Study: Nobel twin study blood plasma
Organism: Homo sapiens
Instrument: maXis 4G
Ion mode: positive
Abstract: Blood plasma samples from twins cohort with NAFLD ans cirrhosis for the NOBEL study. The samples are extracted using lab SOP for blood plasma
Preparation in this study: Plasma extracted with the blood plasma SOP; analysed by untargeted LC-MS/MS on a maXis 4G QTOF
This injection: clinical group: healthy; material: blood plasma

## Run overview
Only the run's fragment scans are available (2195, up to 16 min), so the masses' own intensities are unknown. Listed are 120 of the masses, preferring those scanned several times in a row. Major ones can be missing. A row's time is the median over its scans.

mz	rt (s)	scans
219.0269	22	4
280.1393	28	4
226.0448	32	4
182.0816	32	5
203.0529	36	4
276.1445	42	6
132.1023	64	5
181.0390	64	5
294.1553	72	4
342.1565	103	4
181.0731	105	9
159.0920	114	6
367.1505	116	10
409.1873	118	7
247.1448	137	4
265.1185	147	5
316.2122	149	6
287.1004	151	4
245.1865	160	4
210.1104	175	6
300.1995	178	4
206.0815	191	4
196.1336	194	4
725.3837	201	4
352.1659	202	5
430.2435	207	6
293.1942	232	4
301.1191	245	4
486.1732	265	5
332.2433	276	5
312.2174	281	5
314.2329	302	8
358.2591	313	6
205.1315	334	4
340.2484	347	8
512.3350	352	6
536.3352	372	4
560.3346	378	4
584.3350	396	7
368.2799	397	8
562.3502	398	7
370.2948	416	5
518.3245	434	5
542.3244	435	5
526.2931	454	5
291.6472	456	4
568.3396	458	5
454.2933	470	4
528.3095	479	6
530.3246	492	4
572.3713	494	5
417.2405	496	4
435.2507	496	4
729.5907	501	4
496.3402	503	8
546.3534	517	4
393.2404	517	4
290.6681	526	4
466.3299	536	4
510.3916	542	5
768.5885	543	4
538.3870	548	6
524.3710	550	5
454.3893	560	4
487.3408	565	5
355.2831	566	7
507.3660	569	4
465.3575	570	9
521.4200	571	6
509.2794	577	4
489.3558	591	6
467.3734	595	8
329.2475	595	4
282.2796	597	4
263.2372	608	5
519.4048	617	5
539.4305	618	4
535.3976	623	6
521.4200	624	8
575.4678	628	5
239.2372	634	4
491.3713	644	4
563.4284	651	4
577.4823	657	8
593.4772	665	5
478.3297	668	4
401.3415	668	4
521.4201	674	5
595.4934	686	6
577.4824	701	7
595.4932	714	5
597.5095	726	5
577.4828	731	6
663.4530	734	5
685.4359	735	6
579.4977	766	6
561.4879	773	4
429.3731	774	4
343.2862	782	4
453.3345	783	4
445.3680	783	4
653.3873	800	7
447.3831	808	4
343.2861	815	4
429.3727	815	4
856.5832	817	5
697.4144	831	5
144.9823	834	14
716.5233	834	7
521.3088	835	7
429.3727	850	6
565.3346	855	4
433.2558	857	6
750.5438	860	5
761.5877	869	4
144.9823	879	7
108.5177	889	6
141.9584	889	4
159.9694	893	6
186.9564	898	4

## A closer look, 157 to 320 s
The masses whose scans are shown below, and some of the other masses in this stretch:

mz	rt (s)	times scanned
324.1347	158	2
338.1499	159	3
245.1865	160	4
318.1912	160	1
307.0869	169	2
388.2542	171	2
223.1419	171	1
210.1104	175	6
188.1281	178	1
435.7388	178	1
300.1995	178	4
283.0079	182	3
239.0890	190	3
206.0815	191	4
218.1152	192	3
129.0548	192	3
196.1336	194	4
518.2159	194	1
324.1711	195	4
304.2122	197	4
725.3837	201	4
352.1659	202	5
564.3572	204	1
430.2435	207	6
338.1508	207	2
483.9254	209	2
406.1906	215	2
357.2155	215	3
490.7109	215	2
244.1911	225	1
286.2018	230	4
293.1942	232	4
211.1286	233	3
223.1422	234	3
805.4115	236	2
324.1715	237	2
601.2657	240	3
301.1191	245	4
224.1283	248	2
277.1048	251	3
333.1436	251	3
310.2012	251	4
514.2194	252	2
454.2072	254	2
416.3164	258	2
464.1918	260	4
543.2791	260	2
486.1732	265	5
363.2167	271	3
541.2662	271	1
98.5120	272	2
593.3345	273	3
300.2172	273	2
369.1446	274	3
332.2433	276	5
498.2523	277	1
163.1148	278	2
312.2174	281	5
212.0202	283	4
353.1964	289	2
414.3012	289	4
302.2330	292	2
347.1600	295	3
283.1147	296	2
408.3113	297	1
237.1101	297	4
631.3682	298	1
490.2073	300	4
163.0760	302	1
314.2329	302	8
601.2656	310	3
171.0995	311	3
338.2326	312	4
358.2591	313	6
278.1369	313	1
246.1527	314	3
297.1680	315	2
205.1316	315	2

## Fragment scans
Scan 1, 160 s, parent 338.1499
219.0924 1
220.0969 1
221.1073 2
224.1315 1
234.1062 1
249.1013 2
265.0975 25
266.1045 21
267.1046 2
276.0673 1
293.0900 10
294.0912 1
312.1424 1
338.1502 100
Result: Zolpidem carboxylic acid, Cc1ccc2nc(-c3ccc(C(=O)O)cc3)c(CC(=O)N(C)C)n2c1 or a close isomer (C19H19N3O3, [M+H]+). Class: Azoles.
Assigned peaks:
- m/z 219.0924 C15H11N2+
- m/z 221.1073 C15H13N2+
- m/z 249.1013 C16H13N2O+
- m/z 265.0975 C16H13N2O2+
- m/z 266.1045 C16H14N2O2+•
- m/z 338.1502 C19H20N3O3+ precursor
Candidates for C19H19N3O3 [M+H]+, with the chance of each:
- Zolpidem carboxylic acid, Cc1ccc2nc(-c3ccc(C(=O)O)cc3)c(CC(=O)N(C)C)n2c1, p=42%
- Cc1ccc(-c2nc3ccc(C(=O)O)cn3c2CC(=O)N(C)C)cc1, p=9%
- not listed, p=49%

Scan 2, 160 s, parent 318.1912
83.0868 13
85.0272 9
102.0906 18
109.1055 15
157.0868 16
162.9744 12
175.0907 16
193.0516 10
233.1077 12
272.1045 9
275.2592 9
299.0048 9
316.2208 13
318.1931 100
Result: [M+H]+ of CAR 8:1;O2, C15H27NO6 (rule-based lipid annotation).
Assigned peaks:
- m/z 102.0906 C5H12NO+
- m/z 157.0868 C8H13O3+
- m/z 318.1931 C15H28NO6+ precursor

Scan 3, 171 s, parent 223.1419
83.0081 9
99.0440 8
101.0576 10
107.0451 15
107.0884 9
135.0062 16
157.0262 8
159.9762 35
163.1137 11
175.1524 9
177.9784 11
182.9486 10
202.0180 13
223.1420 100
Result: Best ion formula, uncertain: C10H20N2NaO2+. Another ion of the same compound would help confirm this.

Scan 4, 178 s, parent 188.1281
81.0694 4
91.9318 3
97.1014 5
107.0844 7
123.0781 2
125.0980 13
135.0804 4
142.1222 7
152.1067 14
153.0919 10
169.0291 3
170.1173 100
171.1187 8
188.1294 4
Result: Ion C9H18NO3+, likely [M+H]+ of C9H17NO3; structure open. Class: Fatty Acyls.
Assigned peaks:
- m/z 81.0694 C6H9+
- m/z 97.1014 C7H13+
- m/z 142.1222 C8H16NO+
- m/z 152.1067 C9H14NO+
- m/z 153.0919 C9H13O2+
- m/z 170.1173 C9H16NO2+
- m/z 188.1294 C9H18NO3+ precursor
Candidates for C9H17NO3 [M+H]+, with the chance of each:
- 9-amino-9-oxononanoic acid, NC(=O)CCCCCCCC(=O)O, p=31%
- 8-amino-7-oxononanoic acid, CC(N)C(=O)CCCCCC(=O)O, p=7%
- 8-amino-2-methyl-8-oxooctanoic acid, CC(CCCCCC(N)=O)C(=O)O, p=5%
- not listed, p=57%

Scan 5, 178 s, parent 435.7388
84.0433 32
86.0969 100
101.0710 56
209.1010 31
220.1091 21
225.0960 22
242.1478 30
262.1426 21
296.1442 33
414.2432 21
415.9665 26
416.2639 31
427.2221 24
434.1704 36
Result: Small ions: 101.0710 C4H9N2O+, 86.0969 C5H12N+. Formula: undetermined. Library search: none.

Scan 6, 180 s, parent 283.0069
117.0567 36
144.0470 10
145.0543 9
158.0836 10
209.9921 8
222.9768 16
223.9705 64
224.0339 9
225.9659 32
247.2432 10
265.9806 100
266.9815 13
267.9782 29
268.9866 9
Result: Ion C11H12BrN2O2+, likely [M+H]+ of C11H11BrN2O2; structure open. Class: Indoles and derivatives.
Assigned peaks:
- m/z 117.0567 C8H7N+•
- m/z 158.0836 C10H10N2+•
- m/z 209.9921 C9H9BrN+
- m/z 223.9705 C9H7BrNO+
- m/z 265.9806 C11H9BrNO2+
Candidates for C11H11BrN2O2 [M+H]+, with the chance of each:
- 2-amino-3-(6-bromo-1H-indol-3-yl)propanoic acid, NC(Cc1c[nH]c2cc(Br)ccc12)C(=O)O, p=28%
- 5-Bromo-tryptophan, NC(Cc1c[nH]c2ccc(Br)cc12)C(=O)O, p=23%
- not listed, p=49%

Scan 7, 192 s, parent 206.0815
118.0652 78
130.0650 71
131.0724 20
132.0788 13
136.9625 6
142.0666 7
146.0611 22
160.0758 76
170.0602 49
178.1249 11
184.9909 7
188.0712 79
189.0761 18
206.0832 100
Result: [M+H]+ of Indolelactic acid (C11H11NO3); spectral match. O=C(O)C(O)Cc1c[nH]c2ccccc12. Belongs to Organoheterocyclic compounds > Indoles and derivatives.
Assigned peaks:
- m/z 118.0652 C8H8N+ (piece *c1c[nH]c2ccccc12)
- m/z 130.0650 C9H8N+ indolylmethyl (quinolinium)
- m/z 131.0724 C9H9N+•
- m/z 160.0758 C10H10NO+
- m/z 170.0602 C11H8NO+
- m/z 188.0712 C11H10NO2+
- m/z 206.0832 C11H12NO3+ precursor

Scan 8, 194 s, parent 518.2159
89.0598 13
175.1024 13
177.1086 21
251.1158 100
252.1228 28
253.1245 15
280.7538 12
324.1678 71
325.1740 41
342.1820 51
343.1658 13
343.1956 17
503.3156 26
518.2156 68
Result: Losses from the precursor: C6H8O6 to 342.1820. Small ions: 89.0598 C4H9O2+. Formula: undetermined. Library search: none.

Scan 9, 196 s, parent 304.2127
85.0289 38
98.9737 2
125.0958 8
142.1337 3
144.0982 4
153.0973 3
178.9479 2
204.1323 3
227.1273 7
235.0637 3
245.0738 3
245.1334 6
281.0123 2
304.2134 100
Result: Ion formula C15H30NO5+; adduct and structure open. Class: Fatty Acyls.
Assigned peaks:
- m/z 85.0289 C4H5O2+
- m/z 125.0958 C8H13O+
- m/z 227.1273 C12H19O4+
- m/z 304.2134 C15H30NO5+ precursor

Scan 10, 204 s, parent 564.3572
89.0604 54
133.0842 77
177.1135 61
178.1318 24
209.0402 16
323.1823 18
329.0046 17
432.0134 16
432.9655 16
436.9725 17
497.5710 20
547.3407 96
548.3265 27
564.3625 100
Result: Best ion formula, uncertain: C24H54NO13+. A better scan would help confirm this. Some main peaks are unassigned, so the spectrum may be mixed.

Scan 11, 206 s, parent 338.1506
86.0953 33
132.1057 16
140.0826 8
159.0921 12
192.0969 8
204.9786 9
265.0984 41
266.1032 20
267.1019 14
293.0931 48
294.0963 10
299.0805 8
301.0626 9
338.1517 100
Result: Tentatively Zolpidem carboxylic acid, Cc1ccc2nc(-c3ccc(C(=O)O)cc3)c(CC(=O)N(C)C)n2c1 or a related isomer (C19H19N3O3, [M+H]+).

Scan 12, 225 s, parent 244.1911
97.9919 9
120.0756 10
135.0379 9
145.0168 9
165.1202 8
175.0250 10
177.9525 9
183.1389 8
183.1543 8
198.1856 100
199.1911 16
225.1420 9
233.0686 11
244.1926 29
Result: Ion formula C13H26NO3+; adduct and structure open.
Assigned peaks:
- m/z 183.1389 C11H19O2+
- m/z 198.1856 C12H24NO+
- m/z 244.1926 C13H26NO3+ precursor

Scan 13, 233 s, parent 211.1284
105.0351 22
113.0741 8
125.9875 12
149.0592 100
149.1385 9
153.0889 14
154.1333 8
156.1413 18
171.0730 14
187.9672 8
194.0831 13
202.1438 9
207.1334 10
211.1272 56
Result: Formula: undetermined. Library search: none.

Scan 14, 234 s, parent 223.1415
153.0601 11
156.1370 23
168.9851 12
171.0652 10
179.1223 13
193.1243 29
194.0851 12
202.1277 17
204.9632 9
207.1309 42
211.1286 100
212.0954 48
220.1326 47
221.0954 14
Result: Best ion formula, uncertain: C10H20N2NaO2+. Another ion of the same compound would help confirm this. Some main peaks are unassigned, so the spectrum may be mixed.

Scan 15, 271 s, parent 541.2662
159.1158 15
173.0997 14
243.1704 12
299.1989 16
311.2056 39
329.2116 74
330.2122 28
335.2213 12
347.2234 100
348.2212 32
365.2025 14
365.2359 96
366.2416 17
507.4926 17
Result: Ion formula C27H41O11+; adduct and structure open. A better scan would help confirm this.

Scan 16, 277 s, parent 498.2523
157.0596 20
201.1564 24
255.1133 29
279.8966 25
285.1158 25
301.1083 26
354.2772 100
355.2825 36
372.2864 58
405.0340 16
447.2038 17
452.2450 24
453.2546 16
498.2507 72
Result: Formula: undetermined. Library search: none.

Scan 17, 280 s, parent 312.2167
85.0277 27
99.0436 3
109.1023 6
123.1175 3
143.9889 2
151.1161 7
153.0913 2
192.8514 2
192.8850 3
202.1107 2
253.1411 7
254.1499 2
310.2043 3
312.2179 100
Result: Ion formula C17H30NO4+; adduct and structure open. Class: Fatty Acyls.
Assigned peaks:
- m/z 85.0277 C4H5O2+
- m/z 99.0436 C5H7O2+
- m/z 123.1175 C9H15+
- m/z 153.0913 C9H13O2+
- m/z 312.2179 C17H30NO4+ precursor

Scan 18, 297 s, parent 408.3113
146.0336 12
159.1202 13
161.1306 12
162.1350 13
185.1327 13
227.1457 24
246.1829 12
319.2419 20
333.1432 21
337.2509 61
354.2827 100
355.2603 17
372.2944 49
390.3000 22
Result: Best ion formula, uncertain: C24H42NO4+.

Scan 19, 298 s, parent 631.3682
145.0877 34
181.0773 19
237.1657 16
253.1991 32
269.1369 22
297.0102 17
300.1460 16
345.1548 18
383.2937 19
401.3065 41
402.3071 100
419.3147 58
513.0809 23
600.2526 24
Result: Best ion formula, uncertain: C32H55O12+. A better scan would help confirm this. Some main peaks are unassigned, so the spectrum may be mixed.

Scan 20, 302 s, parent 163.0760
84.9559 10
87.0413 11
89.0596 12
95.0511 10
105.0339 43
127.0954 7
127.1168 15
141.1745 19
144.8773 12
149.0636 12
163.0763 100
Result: Best ion formula, uncertain: C10H11O2+.

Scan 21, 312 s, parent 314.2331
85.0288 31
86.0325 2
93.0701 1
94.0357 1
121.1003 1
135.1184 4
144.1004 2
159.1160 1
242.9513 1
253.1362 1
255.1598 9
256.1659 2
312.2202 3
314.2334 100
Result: Ion formula C17H32NO4+; adduct and structure open. A better scan would help confirm this.
Assigned peaks:
- m/z 85.0288 C4H5O2+
- m/z 255.1598 C14H23O4+
- m/z 314.2334 C17H32NO4+ precursor

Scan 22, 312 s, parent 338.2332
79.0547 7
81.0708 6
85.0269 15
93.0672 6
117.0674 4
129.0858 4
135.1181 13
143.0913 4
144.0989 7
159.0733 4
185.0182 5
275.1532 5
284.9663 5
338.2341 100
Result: Best ion formula, uncertain: C19H32NO4+.

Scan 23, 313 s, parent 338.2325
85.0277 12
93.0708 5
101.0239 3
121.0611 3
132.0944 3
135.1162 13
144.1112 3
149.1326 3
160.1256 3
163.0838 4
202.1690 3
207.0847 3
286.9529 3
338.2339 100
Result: Best ion formula, uncertain: C19H32NO4+.
Assigned peaks:
- m/z 85.0277 C4H5O2+
- m/z 93.0708 C7H9+
- m/z 101.0239 C4H5O3+
- m/z 135.1162 C10H15+
- m/z 149.1326 C11H17+
- m/z 160.1256 C12H16+•
- m/z 338.2339 C19H32NO4+ precursor

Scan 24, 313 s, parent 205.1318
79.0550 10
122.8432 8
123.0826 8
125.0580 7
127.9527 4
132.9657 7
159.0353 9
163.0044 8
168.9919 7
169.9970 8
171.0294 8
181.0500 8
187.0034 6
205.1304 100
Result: Best ion formula, uncertain: C10H18N2NaO+. Another ion of the same compound would help confirm this.

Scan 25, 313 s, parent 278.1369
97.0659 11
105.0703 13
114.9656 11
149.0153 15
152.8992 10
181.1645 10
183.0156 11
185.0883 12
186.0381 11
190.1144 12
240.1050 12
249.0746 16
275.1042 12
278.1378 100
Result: Small ions: 105.0703 C8H9+. Formula: undetermined. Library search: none.

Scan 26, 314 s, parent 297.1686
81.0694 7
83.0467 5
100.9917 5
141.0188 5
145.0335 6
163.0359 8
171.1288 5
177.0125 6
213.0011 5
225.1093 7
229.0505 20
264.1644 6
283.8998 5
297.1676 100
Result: Small ions: 141.0188 C6H5O4+, 81.0694 C6H9+. Formula: undetermined. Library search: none.

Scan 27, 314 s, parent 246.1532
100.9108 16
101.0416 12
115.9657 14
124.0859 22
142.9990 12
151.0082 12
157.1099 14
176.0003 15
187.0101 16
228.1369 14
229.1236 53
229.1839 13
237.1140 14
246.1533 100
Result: Best ion formula, uncertain: C12H24NO2S+. A better scan would help confirm this.

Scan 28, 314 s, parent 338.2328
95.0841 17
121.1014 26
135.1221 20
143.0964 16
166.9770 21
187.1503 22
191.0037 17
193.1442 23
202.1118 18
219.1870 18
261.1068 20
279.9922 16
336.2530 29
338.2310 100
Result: Best ion formula, uncertain: C19H32NO4+. Some main peaks are unassigned, so the spectrum may be mixed.

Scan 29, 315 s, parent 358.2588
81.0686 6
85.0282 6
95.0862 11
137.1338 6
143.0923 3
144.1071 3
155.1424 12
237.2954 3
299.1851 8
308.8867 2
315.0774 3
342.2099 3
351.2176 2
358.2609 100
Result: Best ion formula, uncertain: C19H36NO5+.

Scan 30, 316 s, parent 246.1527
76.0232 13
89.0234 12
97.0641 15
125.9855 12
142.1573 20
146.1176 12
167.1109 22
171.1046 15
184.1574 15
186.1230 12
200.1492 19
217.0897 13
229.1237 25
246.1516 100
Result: Best ion formula, uncertain: C12H24NO2S+. A better scan would help confirm this.

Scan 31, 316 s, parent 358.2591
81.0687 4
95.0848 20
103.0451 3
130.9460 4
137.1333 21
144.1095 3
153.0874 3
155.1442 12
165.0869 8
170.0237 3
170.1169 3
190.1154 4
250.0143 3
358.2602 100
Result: Best ion formula, uncertain: C19H36NO5+.

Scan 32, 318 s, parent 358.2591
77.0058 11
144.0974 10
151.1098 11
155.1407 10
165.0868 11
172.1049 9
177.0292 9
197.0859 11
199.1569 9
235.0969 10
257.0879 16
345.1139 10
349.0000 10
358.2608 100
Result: Best ion formula, uncertain: C19H36NO5+. A better scan would help confirm this.

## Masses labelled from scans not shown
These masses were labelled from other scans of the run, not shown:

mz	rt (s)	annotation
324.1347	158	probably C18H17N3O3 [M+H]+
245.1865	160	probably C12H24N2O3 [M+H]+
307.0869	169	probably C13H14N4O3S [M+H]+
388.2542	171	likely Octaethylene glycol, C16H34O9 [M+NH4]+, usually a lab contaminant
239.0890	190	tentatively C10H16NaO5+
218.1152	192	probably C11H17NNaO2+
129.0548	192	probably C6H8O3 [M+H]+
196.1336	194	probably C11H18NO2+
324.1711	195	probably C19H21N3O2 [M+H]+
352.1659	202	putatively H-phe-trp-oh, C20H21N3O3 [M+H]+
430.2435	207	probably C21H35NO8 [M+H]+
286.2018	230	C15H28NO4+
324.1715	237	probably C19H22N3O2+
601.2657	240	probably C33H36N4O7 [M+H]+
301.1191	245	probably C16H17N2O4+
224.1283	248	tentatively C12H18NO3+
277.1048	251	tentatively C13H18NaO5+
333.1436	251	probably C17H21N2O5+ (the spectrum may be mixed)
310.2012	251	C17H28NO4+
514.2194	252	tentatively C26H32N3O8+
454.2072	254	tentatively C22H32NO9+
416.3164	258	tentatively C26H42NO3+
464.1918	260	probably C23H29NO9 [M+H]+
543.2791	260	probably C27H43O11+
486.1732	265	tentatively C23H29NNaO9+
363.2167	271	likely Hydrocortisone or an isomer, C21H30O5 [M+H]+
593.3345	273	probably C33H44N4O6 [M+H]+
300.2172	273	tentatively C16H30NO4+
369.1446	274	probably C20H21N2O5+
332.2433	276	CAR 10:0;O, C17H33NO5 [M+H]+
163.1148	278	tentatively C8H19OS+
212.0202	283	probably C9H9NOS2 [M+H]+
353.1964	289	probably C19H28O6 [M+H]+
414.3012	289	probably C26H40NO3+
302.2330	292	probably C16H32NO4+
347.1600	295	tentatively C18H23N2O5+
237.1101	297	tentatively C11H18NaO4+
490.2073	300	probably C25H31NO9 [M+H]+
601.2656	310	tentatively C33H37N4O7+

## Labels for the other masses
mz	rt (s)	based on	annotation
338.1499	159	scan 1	Zolpidem carboxylic acid or an isomer, C19H19N3O3 [M+H]+
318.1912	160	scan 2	CAR 8:1;O2, C15H27NO6 [M+H]+
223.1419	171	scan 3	tentatively C10H20N2NaO2+
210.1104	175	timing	probably [M+Na]+ of the molecule that gives 188.1281 (C9H17NO3)
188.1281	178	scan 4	probably C9H17NO3 [M+H]+
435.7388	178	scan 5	no label
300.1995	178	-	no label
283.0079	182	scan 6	probably C11H11BrN2O2 [M+H]+
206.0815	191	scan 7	putatively Indolelactic acid, C11H11NO3 [M+H]+
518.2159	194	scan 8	no label
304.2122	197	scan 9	C15H30NO5+
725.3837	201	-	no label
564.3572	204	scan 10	tentatively C24H54NO13+ (the spectrum may be mixed)
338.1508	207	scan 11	tentatively Zolpidem carboxylic acid or an isomer, C19H19N3O3 [M+H]+
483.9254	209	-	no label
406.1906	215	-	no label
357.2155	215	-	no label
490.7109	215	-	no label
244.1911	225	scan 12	C13H26NO3+
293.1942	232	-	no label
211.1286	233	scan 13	no label
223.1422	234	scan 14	tentatively C10H20N2NaO2+ (the spectrum may be mixed)
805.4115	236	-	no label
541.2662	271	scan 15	probably C27H41O11+
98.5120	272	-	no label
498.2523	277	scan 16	no label
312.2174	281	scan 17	C17H30NO4+
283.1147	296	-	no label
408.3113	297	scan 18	tentatively C24H42NO4+
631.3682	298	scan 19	tentatively C32H55O12+ (the spectrum may be mixed)
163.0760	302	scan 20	tentatively C10H11O2+
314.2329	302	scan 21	probably C17H32NO4+
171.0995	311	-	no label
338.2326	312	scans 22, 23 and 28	tentatively C19H32NO4+
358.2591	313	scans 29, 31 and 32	tentatively C19H36NO5+
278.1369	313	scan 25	no label
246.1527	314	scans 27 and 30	tentatively C12H24NO2S+
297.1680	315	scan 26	no label
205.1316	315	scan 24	tentatively C10H18N2NaO+

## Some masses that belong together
- At 178 s, 2 masses probably come from one molecule, C9H17NO3: 188.1281 [M+H]+ and 210.1104 [M+Na]+.